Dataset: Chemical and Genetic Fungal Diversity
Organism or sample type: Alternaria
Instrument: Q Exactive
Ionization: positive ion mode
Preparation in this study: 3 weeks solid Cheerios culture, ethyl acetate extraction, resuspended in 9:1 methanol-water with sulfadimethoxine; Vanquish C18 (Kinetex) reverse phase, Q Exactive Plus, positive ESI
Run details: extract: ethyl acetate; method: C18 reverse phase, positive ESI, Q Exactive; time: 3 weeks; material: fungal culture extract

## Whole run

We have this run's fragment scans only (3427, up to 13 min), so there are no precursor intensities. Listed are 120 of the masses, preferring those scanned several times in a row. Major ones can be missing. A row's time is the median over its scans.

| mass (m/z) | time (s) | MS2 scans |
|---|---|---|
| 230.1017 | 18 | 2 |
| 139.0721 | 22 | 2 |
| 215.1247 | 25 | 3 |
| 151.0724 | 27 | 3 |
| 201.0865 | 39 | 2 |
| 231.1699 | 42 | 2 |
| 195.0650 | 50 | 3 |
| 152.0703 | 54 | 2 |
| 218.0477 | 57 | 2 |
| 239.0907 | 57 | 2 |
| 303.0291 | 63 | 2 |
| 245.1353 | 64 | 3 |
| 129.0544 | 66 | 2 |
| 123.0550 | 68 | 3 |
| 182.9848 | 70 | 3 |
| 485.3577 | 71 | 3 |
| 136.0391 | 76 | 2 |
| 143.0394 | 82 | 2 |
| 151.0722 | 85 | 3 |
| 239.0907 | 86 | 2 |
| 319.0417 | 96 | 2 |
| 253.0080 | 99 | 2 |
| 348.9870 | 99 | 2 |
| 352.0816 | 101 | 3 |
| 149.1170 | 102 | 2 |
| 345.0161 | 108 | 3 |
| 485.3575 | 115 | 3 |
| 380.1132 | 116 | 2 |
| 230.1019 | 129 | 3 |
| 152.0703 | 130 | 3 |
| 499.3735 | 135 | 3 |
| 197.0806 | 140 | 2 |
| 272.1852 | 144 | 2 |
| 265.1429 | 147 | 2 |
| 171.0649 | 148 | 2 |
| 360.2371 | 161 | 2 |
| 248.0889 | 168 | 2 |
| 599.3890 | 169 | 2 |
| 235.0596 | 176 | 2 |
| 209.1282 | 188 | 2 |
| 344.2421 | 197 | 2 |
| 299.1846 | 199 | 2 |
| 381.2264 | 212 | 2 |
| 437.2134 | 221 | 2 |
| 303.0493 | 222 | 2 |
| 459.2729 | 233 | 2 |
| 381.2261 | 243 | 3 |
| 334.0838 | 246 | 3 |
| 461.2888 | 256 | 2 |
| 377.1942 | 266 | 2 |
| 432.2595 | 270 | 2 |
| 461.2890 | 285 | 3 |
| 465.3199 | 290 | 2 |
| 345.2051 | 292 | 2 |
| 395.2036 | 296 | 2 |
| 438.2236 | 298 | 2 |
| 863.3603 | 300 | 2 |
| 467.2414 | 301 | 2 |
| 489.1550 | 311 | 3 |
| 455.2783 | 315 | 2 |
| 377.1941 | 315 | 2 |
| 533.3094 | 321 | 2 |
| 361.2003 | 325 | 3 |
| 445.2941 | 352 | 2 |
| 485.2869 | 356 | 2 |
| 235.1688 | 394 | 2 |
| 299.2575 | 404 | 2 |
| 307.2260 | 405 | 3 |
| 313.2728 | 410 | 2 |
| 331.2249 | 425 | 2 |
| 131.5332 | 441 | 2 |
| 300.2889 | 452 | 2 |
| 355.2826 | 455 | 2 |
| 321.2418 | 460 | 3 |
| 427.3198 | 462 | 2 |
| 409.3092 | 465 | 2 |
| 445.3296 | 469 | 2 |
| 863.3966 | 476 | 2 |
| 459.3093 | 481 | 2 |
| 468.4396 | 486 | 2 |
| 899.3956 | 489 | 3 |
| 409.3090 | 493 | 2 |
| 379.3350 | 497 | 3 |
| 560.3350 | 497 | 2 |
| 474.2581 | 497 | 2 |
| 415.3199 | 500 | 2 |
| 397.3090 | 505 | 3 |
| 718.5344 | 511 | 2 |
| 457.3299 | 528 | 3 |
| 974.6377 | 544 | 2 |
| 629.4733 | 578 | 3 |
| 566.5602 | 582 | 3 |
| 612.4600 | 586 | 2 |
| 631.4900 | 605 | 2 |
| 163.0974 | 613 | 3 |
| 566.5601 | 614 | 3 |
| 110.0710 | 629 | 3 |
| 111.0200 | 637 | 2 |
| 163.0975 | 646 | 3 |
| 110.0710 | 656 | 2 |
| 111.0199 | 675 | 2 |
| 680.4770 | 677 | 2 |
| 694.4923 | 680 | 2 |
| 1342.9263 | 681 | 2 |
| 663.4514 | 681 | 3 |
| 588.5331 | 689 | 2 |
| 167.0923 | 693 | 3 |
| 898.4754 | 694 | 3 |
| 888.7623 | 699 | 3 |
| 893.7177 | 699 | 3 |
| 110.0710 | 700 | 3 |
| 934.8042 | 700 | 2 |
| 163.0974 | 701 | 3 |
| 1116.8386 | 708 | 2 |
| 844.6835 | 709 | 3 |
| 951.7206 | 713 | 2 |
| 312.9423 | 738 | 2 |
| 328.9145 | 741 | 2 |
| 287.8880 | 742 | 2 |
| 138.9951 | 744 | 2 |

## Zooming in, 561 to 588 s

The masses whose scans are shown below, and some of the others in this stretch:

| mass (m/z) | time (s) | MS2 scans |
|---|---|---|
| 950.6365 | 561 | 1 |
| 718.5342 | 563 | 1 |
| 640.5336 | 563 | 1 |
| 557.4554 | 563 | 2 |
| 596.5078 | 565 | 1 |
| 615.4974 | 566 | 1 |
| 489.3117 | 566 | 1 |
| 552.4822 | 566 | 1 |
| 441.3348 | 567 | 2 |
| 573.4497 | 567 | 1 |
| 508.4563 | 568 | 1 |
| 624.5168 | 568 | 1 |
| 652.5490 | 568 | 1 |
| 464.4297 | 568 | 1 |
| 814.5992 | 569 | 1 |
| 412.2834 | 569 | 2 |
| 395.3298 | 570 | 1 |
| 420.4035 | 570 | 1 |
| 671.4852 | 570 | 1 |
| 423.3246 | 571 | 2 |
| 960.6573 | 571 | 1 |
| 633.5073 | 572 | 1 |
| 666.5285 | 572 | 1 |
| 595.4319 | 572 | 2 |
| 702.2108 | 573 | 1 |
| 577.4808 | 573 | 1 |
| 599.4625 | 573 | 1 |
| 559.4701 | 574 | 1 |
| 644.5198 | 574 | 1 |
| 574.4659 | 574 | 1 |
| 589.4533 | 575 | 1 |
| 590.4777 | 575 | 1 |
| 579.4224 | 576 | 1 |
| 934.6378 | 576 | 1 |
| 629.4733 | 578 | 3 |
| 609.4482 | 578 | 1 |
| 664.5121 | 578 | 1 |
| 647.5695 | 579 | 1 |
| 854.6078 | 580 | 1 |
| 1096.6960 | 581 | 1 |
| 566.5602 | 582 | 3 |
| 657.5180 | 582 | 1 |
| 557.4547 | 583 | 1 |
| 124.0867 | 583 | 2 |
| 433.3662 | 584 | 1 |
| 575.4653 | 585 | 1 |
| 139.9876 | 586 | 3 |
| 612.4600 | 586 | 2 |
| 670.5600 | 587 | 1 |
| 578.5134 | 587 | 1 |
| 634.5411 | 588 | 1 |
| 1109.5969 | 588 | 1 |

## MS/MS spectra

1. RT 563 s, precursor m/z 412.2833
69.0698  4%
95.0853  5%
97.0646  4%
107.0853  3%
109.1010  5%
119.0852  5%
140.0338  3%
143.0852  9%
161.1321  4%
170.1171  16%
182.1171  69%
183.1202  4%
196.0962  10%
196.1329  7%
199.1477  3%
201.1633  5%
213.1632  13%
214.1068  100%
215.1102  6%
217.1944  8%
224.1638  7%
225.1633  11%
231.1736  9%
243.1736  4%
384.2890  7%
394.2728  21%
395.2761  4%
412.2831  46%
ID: Composition C26H38NO3+; not identified further. (p = 0.99). Class: Prenol lipids.
Peak assignments: 69.0698 = C5H9+; 95.0853 = C7H11+; 97.0646 = C6H9O+; 109.1010 = C8H13+; 119.0852 = C9H11+; 143.0852 = C11H11+; 170.1171 = C9H16NO2+; 182.1171 = C10H16NO2+; 196.0962 = C10H14NO3+; 196.1329 = C11H18NO2+; 201.1633 = C15H21+; 213.1632 = C16H21+ (C10H17NO3 lost); 217.1944 = C16H25+ (C10H13NO3 lost); 224.1638 = C13H22NO2+ (C13H16O lost); 225.1633 = C17H21+ (C9H17NO3 lost); 231.1736 = C16H23O+ (C10H15NO2 lost); 243.1736 = C17H23O+ (C9H15NO2 lost); 384.2890 = C25H38NO2+ (CO lost); 394.2728 = C26H36NO2+ (H2O lost); 412.2831 = C26H38NO3+ (precursor)

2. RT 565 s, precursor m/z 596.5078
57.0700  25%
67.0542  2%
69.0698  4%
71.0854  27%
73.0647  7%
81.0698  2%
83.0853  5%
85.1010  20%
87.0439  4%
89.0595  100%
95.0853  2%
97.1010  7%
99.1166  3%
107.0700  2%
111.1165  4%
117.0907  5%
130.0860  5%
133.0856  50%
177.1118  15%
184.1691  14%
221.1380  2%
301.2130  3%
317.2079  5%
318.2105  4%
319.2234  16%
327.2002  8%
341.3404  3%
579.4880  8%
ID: Tentatively CCCCCCCCCCCCCCCCCCOCCOCCOCCOCCOCCOCCOCCO or a related isomer (C32H66O8, [M+NH4]+). (p = 0.51). Class: Organooxygen compounds.
Peak assignments: 57.0700 = C4H9+; 69.0698 = C5H9+; 71.0854 = C5H11+; 73.0647 = C4H9O+; 83.0853 = C6H11+; 85.1010 = C6H13+; 87.0439 = C4H7O2+; 97.1010 = C7H13+; 117.0907 = C6H13O2+; 184.1691 = C11H22NO+; 327.2002 = C14H31O8+

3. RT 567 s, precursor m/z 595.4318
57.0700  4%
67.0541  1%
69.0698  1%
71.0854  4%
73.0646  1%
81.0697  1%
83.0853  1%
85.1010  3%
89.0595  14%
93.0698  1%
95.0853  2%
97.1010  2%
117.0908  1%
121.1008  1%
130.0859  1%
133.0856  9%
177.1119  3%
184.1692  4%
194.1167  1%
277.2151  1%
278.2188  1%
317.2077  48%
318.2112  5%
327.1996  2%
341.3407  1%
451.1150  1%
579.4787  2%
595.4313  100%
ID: Likely formula C36H60O5 ([M+Na]+, ion C36H60NaO5+). This scan alone may not settle the call. (p = 0.77).
Peak assignments: 57.0700 = C4H9+; 71.0854 = C5H11+; 85.1010 = C6H13+; 317.2077 = C18H30NaO3+; 595.4313 = C36H60NaO5+ (precursor)

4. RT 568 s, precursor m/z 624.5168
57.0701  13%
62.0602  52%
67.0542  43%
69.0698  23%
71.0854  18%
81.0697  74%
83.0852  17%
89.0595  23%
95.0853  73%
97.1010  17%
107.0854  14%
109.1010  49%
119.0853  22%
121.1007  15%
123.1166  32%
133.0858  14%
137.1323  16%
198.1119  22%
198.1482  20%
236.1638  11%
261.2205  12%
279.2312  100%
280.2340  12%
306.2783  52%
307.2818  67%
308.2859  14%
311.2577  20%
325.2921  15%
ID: By mass alone: 137.1323 C10H17+, 133.0858 C6H13O3+, 123.1166 C9H15+, 119.0853 C9H11+, 109.1010 C8H13+, 107.0854 C8H11+, 97.1010 C7H13+, 95.0853 C7H11+, 89.0595 C4H9O2+, 83.0852 C6H11+, 81.0697 C6H9+, 71.0854 C5H11+, 69.0698 C5H9+, 67.0542 C5H7+, 62.0602 C2H8NO+, 57.0701 C4H9+. No formula scored well. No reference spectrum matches.

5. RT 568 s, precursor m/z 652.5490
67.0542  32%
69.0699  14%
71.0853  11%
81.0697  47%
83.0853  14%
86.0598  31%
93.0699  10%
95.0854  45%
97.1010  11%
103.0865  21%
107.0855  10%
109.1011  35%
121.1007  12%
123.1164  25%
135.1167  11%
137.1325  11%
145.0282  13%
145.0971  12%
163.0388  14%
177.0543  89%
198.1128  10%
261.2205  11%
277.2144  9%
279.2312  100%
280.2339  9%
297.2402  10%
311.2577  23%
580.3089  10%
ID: Ion formula probably C39H74NO6+. (p = 0.81).
Peak assignments: 67.0542 = C5H7+; 69.0699 = C5H9+; 71.0853 = C5H11+; 81.0697 = C6H9+; 83.0853 = C6H11+; 93.0699 = C7H9+; 95.0854 = C7H11+; 97.1010 = C7H13+; 107.0855 = C8H11+; 109.1011 = C8H13+; 123.1164 = C9H15+; 135.1167 = C10H15+; 137.1325 = C10H17+; 145.0282 = C9H5O2+; 163.0388 = C9H7O3+; 177.0543 = C10H9O3+; 198.1128 = C10H16NO3+; 261.2205 = C18H29O+; 279.2312 = C18H31O2+; 311.2577 = C19H35O3+

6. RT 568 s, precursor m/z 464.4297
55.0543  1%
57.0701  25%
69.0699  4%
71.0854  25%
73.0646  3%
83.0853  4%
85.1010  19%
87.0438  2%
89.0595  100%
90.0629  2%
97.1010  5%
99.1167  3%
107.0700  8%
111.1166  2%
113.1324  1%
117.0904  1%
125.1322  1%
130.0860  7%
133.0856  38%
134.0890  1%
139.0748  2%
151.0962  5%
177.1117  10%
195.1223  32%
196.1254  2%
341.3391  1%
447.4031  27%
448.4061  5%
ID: Tentatively 2-[2-[2-(2-octadecoxyethoxy)ethoxy]ethoxy]ethanol, CCCCCCCCCCCCCCCCCCOCCOCCOCCOCCO or a related isomer (C26H54O5, [M+NH4]+). (p = 0.67). Class: Organooxygen compounds.
Peak assignments: 57.0701 = C4H9+; 69.0699 = C5H9+; 71.0854 = C5H11+; 83.0853 = C6H11+; 85.1010 = C6H13+; 97.1010 = C7H13+; 107.0700 = C4H11O3+; 151.0962 = C6H15O4+; 195.1223 = C8H19O5+; 447.4031 = C26H55O5+ (NH3 lost)

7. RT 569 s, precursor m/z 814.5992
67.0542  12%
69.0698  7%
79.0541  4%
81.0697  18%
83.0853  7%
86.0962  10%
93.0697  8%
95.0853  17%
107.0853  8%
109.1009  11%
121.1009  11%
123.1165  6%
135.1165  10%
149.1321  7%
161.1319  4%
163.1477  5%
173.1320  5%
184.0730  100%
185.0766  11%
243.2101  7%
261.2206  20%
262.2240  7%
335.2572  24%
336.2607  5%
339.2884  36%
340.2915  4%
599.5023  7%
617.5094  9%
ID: By mass alone: 173.1320 C13H17+, 149.1321 C11H17+, 135.1165 C10H15+, 123.1165 C9H15+, 109.1009 C8H13+, 107.0853 C8H11+, 95.0853 C7H11+, 93.0697 C7H9+, 86.0962 C5H12N+, 83.0853 C6H11+, 81.0697 C6H9+, 69.0698 C5H9+, 67.0542 C5H7+. No formula scored well. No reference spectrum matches.

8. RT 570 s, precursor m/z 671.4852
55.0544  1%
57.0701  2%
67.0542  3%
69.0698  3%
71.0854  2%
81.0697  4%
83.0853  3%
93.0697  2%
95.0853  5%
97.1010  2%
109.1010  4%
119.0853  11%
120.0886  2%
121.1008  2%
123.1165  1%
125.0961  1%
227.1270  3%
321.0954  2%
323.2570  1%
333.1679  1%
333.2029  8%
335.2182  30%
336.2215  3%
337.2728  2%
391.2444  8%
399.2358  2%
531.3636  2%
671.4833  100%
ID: Ion formula probably C39H68NaO7+.
Peak assignments: 55.0544 = C4H7+; 57.0701 = C4H9+; 67.0542 = C5H7+; 69.0698 = C5H9+; 71.0854 = C5H11+; 81.0697 = C6H9+; 83.0853 = C6H11+; 93.0697 = C7H9+; 95.0853 = C7H11+; 97.1010 = C7H13+; 109.1010 = C8H13+; 119.0853 = C9H11+; 123.1165 = C9H15+; 125.0961 = C8H13O+; 227.1270 = C12H19O4+; 323.2570 = C20H35O3+; 333.1679 = C19H25O5+; 333.2029 = C18H30NaO4+; 335.2182 = C18H32NaO4+; 337.2728 = C21H37O3+; 391.2444 = C21H36NaO5+; 531.3636 = C30H52NaO6+ (C9H16O lost); 671.4833 = C39H68NaO7+ (precursor)

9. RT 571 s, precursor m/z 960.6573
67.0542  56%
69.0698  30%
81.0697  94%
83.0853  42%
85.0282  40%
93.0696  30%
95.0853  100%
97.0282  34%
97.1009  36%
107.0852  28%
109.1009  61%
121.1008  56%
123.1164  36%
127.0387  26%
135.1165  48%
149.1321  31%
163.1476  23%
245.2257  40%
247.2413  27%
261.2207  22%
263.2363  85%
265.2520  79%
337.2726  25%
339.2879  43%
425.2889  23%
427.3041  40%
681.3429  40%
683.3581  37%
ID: Ion formula probably C51H94NO15+. (p = 0.59).
Peak assignments: 67.0542 = C5H7+; 69.0698 = C5H9+; 81.0697 = C6H9+; 83.0853 = C6H11+; 85.0282 = C4H5O2+; 93.0696 = C7H9+; 95.0853 = C7H11+; 97.0282 = C5H5O2+; 97.1009 = C7H13+; 107.0852 = C8H11+; 109.1009 = C8H13+; 123.1164 = C9H15+; 127.0387 = C6H7O3+; 135.1165 = C10H15+; 149.1321 = C11H17+; 163.1476 = C12H19+; 245.2257 = C18H29+; 247.2413 = C18H31+; 261.2207 = C18H29O+; 263.2363 = C18H31O+; 265.2520 = C18H33O+; 337.2726 = C21H37O3+; 339.2879 = C21H39O3+; 425.2889 = C24H41O6+; 427.3041 = C24H43O6+

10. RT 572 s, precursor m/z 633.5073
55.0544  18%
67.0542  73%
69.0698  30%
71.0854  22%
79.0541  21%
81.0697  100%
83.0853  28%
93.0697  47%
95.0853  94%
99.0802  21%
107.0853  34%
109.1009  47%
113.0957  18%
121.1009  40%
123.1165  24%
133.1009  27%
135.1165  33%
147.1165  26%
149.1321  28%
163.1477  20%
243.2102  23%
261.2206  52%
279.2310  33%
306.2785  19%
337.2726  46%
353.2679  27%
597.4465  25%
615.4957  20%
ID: Ion formula probably C39H69O6+.
Peak assignments: 55.0544 = C4H7+; 67.0542 = C5H7+; 69.0698 = C5H9+; 71.0854 = C5H11+; 79.0541 = C6H7+; 81.0697 = C6H9+; 83.0853 = C6H11+; 93.0697 = C7H9+; 95.0853 = C7H11+; 99.0802 = C6H11O+; 107.0853 = C8H11+; 109.1009 = C8H13+; 113.0957 = C7H13O+; 123.1165 = C9H15+; 133.1009 = C10H13+; 135.1165 = C10H15+; 147.1165 = C11H15+; 149.1321 = C11H17+; 163.1477 = C12H19+; 243.2102 = C18H27+; 261.2206 = C18H29O+; 279.2310 = C18H31O2+; 337.2726 = C21H37O3+; 353.2679 = C21H37O4+; 615.4957 = C39H67O5+ (H2O lost)

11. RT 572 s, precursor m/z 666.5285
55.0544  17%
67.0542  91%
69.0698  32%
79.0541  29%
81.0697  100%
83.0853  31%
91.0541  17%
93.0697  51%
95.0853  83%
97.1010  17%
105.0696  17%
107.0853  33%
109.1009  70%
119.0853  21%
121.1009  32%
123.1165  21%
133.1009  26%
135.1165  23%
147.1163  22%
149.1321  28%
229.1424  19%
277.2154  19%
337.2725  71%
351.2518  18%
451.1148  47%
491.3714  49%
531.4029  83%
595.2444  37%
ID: Ion formula probably C39H72NO7+.
Peak assignments: 55.0544 = C4H7+; 67.0542 = C5H7+; 69.0698 = C5H9+; 79.0541 = C6H7+; 81.0697 = C6H9+; 83.0853 = C6H11+; 91.0541 = C7H7+; 93.0697 = C7H9+; 95.0853 = C7H11+; 97.1010 = C7H13+; 105.0696 = C8H9+; 107.0853 = C8H11+; 109.1009 = C8H13+; 119.0853 = C9H11+; 123.1165 = C9H15+; 133.1009 = C10H13+; 135.1165 = C10H15+; 147.1163 = C11H15+; 149.1321 = C11H17+; 229.1424 = C12H21O4+; 277.2154 = C18H29O2+; 337.2725 = C21H37O3+; 351.2518 = C21H35O4+; 491.3714 = C30H51O5+ (C9H21NO2 lost)

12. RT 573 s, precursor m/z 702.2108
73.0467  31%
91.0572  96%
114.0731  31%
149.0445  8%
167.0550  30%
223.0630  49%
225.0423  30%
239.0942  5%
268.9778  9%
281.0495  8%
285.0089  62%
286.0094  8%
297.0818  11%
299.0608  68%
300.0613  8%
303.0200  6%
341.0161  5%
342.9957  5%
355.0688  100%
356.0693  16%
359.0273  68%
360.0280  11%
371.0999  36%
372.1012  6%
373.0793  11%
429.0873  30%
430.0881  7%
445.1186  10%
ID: Likely siloxane background ion. (p = 0.95)

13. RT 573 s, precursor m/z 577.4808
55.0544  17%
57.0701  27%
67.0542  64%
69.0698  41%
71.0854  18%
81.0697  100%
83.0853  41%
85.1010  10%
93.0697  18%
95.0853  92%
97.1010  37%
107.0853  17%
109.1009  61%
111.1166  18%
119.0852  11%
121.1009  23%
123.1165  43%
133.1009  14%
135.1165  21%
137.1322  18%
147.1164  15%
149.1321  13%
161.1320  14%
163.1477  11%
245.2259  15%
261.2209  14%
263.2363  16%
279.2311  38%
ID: Ion formula probably C36H65O5+. (p = 0.90). Class: Glycerolipids. This scan alone may not settle the call.
Peak assignments: 55.0544 = C4H7+; 57.0701 = C4H9+; 67.0542 = C5H7+; 69.0698 = C5H9+; 71.0854 = C5H11+; 81.0697 = C6H9+; 83.0853 = C6H11+; 85.1010 = C6H13+; 93.0697 = C7H9+; 95.0853 = C7H11+; 97.1010 = C7H13+; 107.0853 = C8H11+; 109.1009 = C8H13+; 111.1166 = C8H15+; 119.0852 = C9H11+; 123.1165 = C9H15+; 133.1009 = C10H13+; 135.1165 = C10H15+; 137.1322 = C10H17+; 147.1164 = C11H15+; 149.1321 = C11H17+; 161.1320 = C12H17+; 163.1477 = C12H19+; 245.2259 = C18H29+; 261.2209 = C18H29O+; 263.2363 = C18H31O+; 279.2311 = C18H31O2+

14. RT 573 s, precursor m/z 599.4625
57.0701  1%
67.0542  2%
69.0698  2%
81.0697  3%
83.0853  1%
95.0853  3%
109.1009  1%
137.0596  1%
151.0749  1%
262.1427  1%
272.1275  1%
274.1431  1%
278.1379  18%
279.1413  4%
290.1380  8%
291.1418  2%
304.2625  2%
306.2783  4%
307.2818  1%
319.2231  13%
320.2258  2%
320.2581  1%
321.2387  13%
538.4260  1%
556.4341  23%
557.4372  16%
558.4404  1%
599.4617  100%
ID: Ion formula probably C36H64NaO5+. This scan alone may not settle the call.

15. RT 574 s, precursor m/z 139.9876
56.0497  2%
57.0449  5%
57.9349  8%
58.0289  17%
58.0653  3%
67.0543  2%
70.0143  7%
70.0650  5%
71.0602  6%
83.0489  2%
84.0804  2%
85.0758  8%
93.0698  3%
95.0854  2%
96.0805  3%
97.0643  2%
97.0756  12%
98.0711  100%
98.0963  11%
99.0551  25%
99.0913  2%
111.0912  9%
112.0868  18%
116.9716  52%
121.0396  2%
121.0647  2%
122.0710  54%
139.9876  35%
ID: No formula scored well. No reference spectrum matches.

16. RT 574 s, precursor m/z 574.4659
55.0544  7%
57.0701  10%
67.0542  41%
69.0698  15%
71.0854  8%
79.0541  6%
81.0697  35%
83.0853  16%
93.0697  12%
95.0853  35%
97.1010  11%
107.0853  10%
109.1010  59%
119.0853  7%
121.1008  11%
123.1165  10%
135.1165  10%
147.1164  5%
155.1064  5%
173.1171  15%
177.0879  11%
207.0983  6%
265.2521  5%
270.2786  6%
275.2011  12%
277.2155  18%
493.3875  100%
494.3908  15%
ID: Formula candidates: C32H64NO7+, score 0.73. Assuming C32H64NO7+: fragments: 493.3875 C30H53O5+, 277.2155 C18H29O2+, 270.2786 C17H36NO+, 265.2521 C18H33O+, 173.1171 C9H17O3+, 155.1064 C9H15O2+, 147.1164 C11H15+, 135.1165 C10H15+, 123.1165 C9H15+, 119.0853 C9H11+, 109.1010 C8H13+, 107.0853 C8H11+, 97.1010 C7H13+, 95.0853 C7H11+, 93.0697 C7H9+, 83.0853 C6H11+, 81.0697 C6H9+, 79.0541 C6H7+, 71.0854 C5H11+, 69.0698 C5H9+, 67.0542 C5H7+, 57.0701 C4H9+, 55.0544 C4H7+. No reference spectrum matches.

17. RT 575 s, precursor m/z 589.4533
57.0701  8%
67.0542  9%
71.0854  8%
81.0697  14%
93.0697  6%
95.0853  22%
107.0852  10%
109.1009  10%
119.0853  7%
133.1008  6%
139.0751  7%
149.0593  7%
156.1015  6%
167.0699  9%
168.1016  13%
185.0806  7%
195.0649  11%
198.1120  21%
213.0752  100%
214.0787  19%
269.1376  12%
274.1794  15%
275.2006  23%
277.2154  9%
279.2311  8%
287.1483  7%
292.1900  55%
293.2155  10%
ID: By mass alone: 156.1015 C8H14NO2+, 133.1008 C10H13+, 119.0853 C9H11+, 109.1009 C8H13+, 107.0852 C8H11+, 95.0853 C7H11+, 93.0697 C7H9+, 81.0697 C6H9+, 71.0854 C5H11+, 67.0542 C5H7+, 57.0701 C4H9+. No formula scored well. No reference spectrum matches.

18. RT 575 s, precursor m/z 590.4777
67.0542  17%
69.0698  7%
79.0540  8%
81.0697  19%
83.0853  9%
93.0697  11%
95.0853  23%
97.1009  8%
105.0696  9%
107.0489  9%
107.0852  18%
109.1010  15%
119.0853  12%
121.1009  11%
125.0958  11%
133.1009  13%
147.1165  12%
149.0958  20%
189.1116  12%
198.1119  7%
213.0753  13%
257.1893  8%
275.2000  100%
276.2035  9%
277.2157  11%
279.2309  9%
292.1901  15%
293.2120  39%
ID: Elutes with scan 3, and together they fit one molecule, C36H60O5, as [M+Na]+ there and [M+NH4]+ here. The ion is then C36H64NO5+.
Peak assignments: 67.0542 = C5H7+; 69.0698 = C5H9+; 79.0540 = C6H7+; 81.0697 = C6H9+; 83.0853 = C6H11+; 93.0697 = C7H9+; 95.0853 = C7H11+; 97.1009 = C7H13+; 105.0696 = C8H9+; 107.0489 = C7H7O+; 107.0852 = C8H11+; 109.1010 = C8H13+; 119.0853 = C9H11+; 125.0958 = C8H13O+; 133.1009 = C10H13+; 147.1165 = C11H15+; 149.0958 = C10H13O+; 189.1116 = C9H17O4+; 198.1119 = C10H16NO3+; 213.0753 = C10H13O5+; 257.1893 = C18H25O+; 275.2000 = C18H27O2+; 277.2157 = C18H29O2+; 279.2309 = C18H31O2+; 292.1901 = C17H26NO3+

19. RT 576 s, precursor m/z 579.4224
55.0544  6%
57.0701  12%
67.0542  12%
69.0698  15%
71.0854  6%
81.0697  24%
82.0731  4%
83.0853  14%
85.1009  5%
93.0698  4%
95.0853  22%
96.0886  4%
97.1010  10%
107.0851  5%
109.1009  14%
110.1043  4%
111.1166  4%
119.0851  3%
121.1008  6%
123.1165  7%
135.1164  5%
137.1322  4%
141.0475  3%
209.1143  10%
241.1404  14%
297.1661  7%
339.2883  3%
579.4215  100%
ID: By mass alone: 137.1322 C10H17+, 135.1164 C10H15+, 123.1165 C9H15+, 119.0851 C9H11+, 111.1166 C8H15+, 109.1009 C8H13+, 107.0851 C8H11+, 97.1010 C7H13+, 95.0853 C7H11+, 93.0698 C7H9+, 85.1009 C6H13+, 83.0853 C6H11+, 81.0697 C6H9+, 71.0854 C5H11+, 69.0698 C5H9+, 67.0542 C5H7+, 57.0701 C4H9+, 55.0544 C4H7+. No formula scored well. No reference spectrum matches.

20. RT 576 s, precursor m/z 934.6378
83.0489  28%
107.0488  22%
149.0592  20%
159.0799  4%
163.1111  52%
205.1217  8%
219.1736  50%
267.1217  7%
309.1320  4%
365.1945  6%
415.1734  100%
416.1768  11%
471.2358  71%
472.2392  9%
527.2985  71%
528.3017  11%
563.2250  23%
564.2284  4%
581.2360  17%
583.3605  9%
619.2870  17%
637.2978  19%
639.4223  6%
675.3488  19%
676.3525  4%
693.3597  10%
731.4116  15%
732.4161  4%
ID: [M+NH4]+ of C56H84O10, probably CC(C)(C)c1cc(CCC(=O)OCC(CO)(COC(=O)CCc2cc(C(C)(C)C)c(O)c(C(C)(C)C)c2)COC(=O)CCc2cc(C(C)(C)C)c(O)c(C(C)(C)C)c2)cc(C(C)(C)C)c1O. (p = 0.75).
Chance of each structure for C56H84O10 [M+NH4]+: CC(C)(C)c1cc(CCC(=O)OCC(CO)(COC(=O)CCc2cc(C(C)(C)C)c(O)c(C(C)(C)C)c2)COC(=O)CCc2cc(C(C)(C)C)c(O)c(C(C)(C)C)c2)cc(C(C)(C)C)c1O (0.75); none of these (0.25)
Peak assignments: 83.0489 = C5H7O+; 107.0488 = C7H7O+ hydroxybenzyl; 149.0592 = C9H9O2+; 159.0799 = C11H11O+; 163.1111 = C11H15O+; 205.1217 = C13H17O2+; 219.1736 = C15H23O+ from *Cc1cc(C(C)(C)C)c(O)c(C(C)(C)C)c1; 267.1217 = C14H19O5+; 309.1320 = C16H21O6+; 365.1945 = C20H29O6+; 415.1734 = C23H27O7+; 471.2358 = C27H35O7+; 527.2985 = C31H43O7+; 581.2360 = C32H37O10+; 583.3605 = C35H51O7+; 637.2978 = C36H45O10+; 639.4223 = C39H59O7+; 693.3597 = C40H53O10+

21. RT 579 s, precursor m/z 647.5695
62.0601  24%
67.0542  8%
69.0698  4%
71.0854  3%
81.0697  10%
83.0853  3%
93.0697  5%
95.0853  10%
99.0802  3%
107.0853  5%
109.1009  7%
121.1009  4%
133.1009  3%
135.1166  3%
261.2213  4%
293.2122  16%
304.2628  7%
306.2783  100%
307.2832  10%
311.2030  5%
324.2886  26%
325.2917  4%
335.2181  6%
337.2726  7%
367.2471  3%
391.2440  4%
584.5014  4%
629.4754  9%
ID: Ion formula probably C40H75N2O4+. Another ion of the same compound would help confirm this. (p = 0.56).
Peak assignments: 62.0601 = C2H8NO+; 67.0542 = C5H7+; 81.0697 = C6H9+; 93.0697 = C7H9+; 95.0853 = C7H11+; 107.0853 = C8H11+; 109.1009 = C8H13+; 293.2122 = C21H27N+•; 304.2628 = C20H34NO+; 306.2783 = C20H36NO+; 324.2886 = C20H38NO2+; 337.2726 = C21H37O3+

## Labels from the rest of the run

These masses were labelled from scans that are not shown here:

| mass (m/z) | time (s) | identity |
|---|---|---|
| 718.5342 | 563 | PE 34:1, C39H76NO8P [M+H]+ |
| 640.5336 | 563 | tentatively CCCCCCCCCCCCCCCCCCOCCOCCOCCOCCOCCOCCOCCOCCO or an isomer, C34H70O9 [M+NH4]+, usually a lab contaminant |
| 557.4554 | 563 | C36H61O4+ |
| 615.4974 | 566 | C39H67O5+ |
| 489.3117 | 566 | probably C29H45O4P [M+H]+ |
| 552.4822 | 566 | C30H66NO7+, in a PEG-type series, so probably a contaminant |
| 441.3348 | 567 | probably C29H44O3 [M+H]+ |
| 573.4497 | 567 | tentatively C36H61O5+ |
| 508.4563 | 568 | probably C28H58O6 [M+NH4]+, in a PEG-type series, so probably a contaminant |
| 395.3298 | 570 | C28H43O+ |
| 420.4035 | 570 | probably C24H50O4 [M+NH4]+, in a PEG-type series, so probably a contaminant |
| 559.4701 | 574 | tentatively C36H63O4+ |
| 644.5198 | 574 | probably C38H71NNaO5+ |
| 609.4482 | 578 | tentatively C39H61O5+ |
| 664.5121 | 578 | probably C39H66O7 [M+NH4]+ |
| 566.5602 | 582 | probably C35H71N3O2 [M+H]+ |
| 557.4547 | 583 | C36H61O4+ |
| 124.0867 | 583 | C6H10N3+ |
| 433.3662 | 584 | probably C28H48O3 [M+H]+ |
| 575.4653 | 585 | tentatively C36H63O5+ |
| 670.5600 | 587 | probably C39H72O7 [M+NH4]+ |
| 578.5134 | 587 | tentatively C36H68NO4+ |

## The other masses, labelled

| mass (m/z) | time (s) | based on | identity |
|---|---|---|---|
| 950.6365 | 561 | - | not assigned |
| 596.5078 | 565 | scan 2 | tentatively CCCCCCCCCCCCCCCCCCOCCOCCOCCOCCOCCOCCOCCO or an isomer, C32H66O8 [M+NH4]+, usually a lab contaminant |
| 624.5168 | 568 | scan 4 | not assigned |
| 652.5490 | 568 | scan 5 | tentatively C39H74NO6+ |
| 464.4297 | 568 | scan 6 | tentatively 2-[2-[2-(2-octadecoxyethoxy)ethoxy]ethoxy]ethanol or an isomer, C26H54O5 [M+NH4]+, usually a lab contaminant |
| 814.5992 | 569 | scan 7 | not assigned |
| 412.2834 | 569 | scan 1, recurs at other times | C26H38NO3+ (perhaps background, or a peak's tail) |
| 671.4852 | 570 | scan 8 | tentatively C39H68NaO7+ |
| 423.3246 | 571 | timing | probably [M+H-H2O]+ of the molecule that gives 441.3348 (C29H44O3) |
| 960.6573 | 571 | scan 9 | tentatively C51H94NO15+ |
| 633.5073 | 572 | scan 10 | tentatively C39H69O6+ |
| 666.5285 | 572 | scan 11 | tentatively C39H72NO7+ |
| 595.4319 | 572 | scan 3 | probably C36H60O5 [M+Na]+ |
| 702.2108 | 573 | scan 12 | probably a siloxane background ion |
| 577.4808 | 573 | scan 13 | tentatively C36H65O5+ |
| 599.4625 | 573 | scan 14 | tentatively C36H64NaO5+ |
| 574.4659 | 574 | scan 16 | not assigned |
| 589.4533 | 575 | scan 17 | not assigned |
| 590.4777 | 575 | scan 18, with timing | probably [M+NH4]+ of the molecule that gives 595.4319 (C36H60O5) |
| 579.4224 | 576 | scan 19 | not assigned |
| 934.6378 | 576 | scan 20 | likely CC(C)(C)c1cc(CCC(=O)OCC(CO)(COC(=O)CCc2cc(C(C)(C)C)c(O)c(C(C)(C)C)c2)COC(=O)CCc2cc(C(C)(C)C)c(O)c(C(C)(C)C)c2)cc(C(C)(C)C)c1O, C56H84O10 [M+NH4]+, usually a lab contaminant |
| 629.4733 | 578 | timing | probably [M+H-H2O]+ of the molecule that gives 664.5121 (C39H66O7) |
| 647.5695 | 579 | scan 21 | tentatively C40H75N2O4+ |
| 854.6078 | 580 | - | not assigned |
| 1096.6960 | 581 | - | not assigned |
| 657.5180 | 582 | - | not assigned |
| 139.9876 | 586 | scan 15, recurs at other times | not assigned (perhaps background, or a peak's tail) |
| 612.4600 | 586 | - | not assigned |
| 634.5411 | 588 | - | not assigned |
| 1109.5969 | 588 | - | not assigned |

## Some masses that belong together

- At 567 s, 2 masses probably come from one molecule, C29H44O3: 441.3348 [M+H]+ and 423.3246 [M+H-H2O]+.
- At 572 s, 2 masses probably come from one molecule, C36H60O5: 595.4319 [M+Na]+ and 590.4777 [M+NH4]+.
- At 578 s, 2 masses probably come from one molecule, C39H66O7: 664.5121 [M+NH4]+ and 629.4733 [M+H-H2O]+.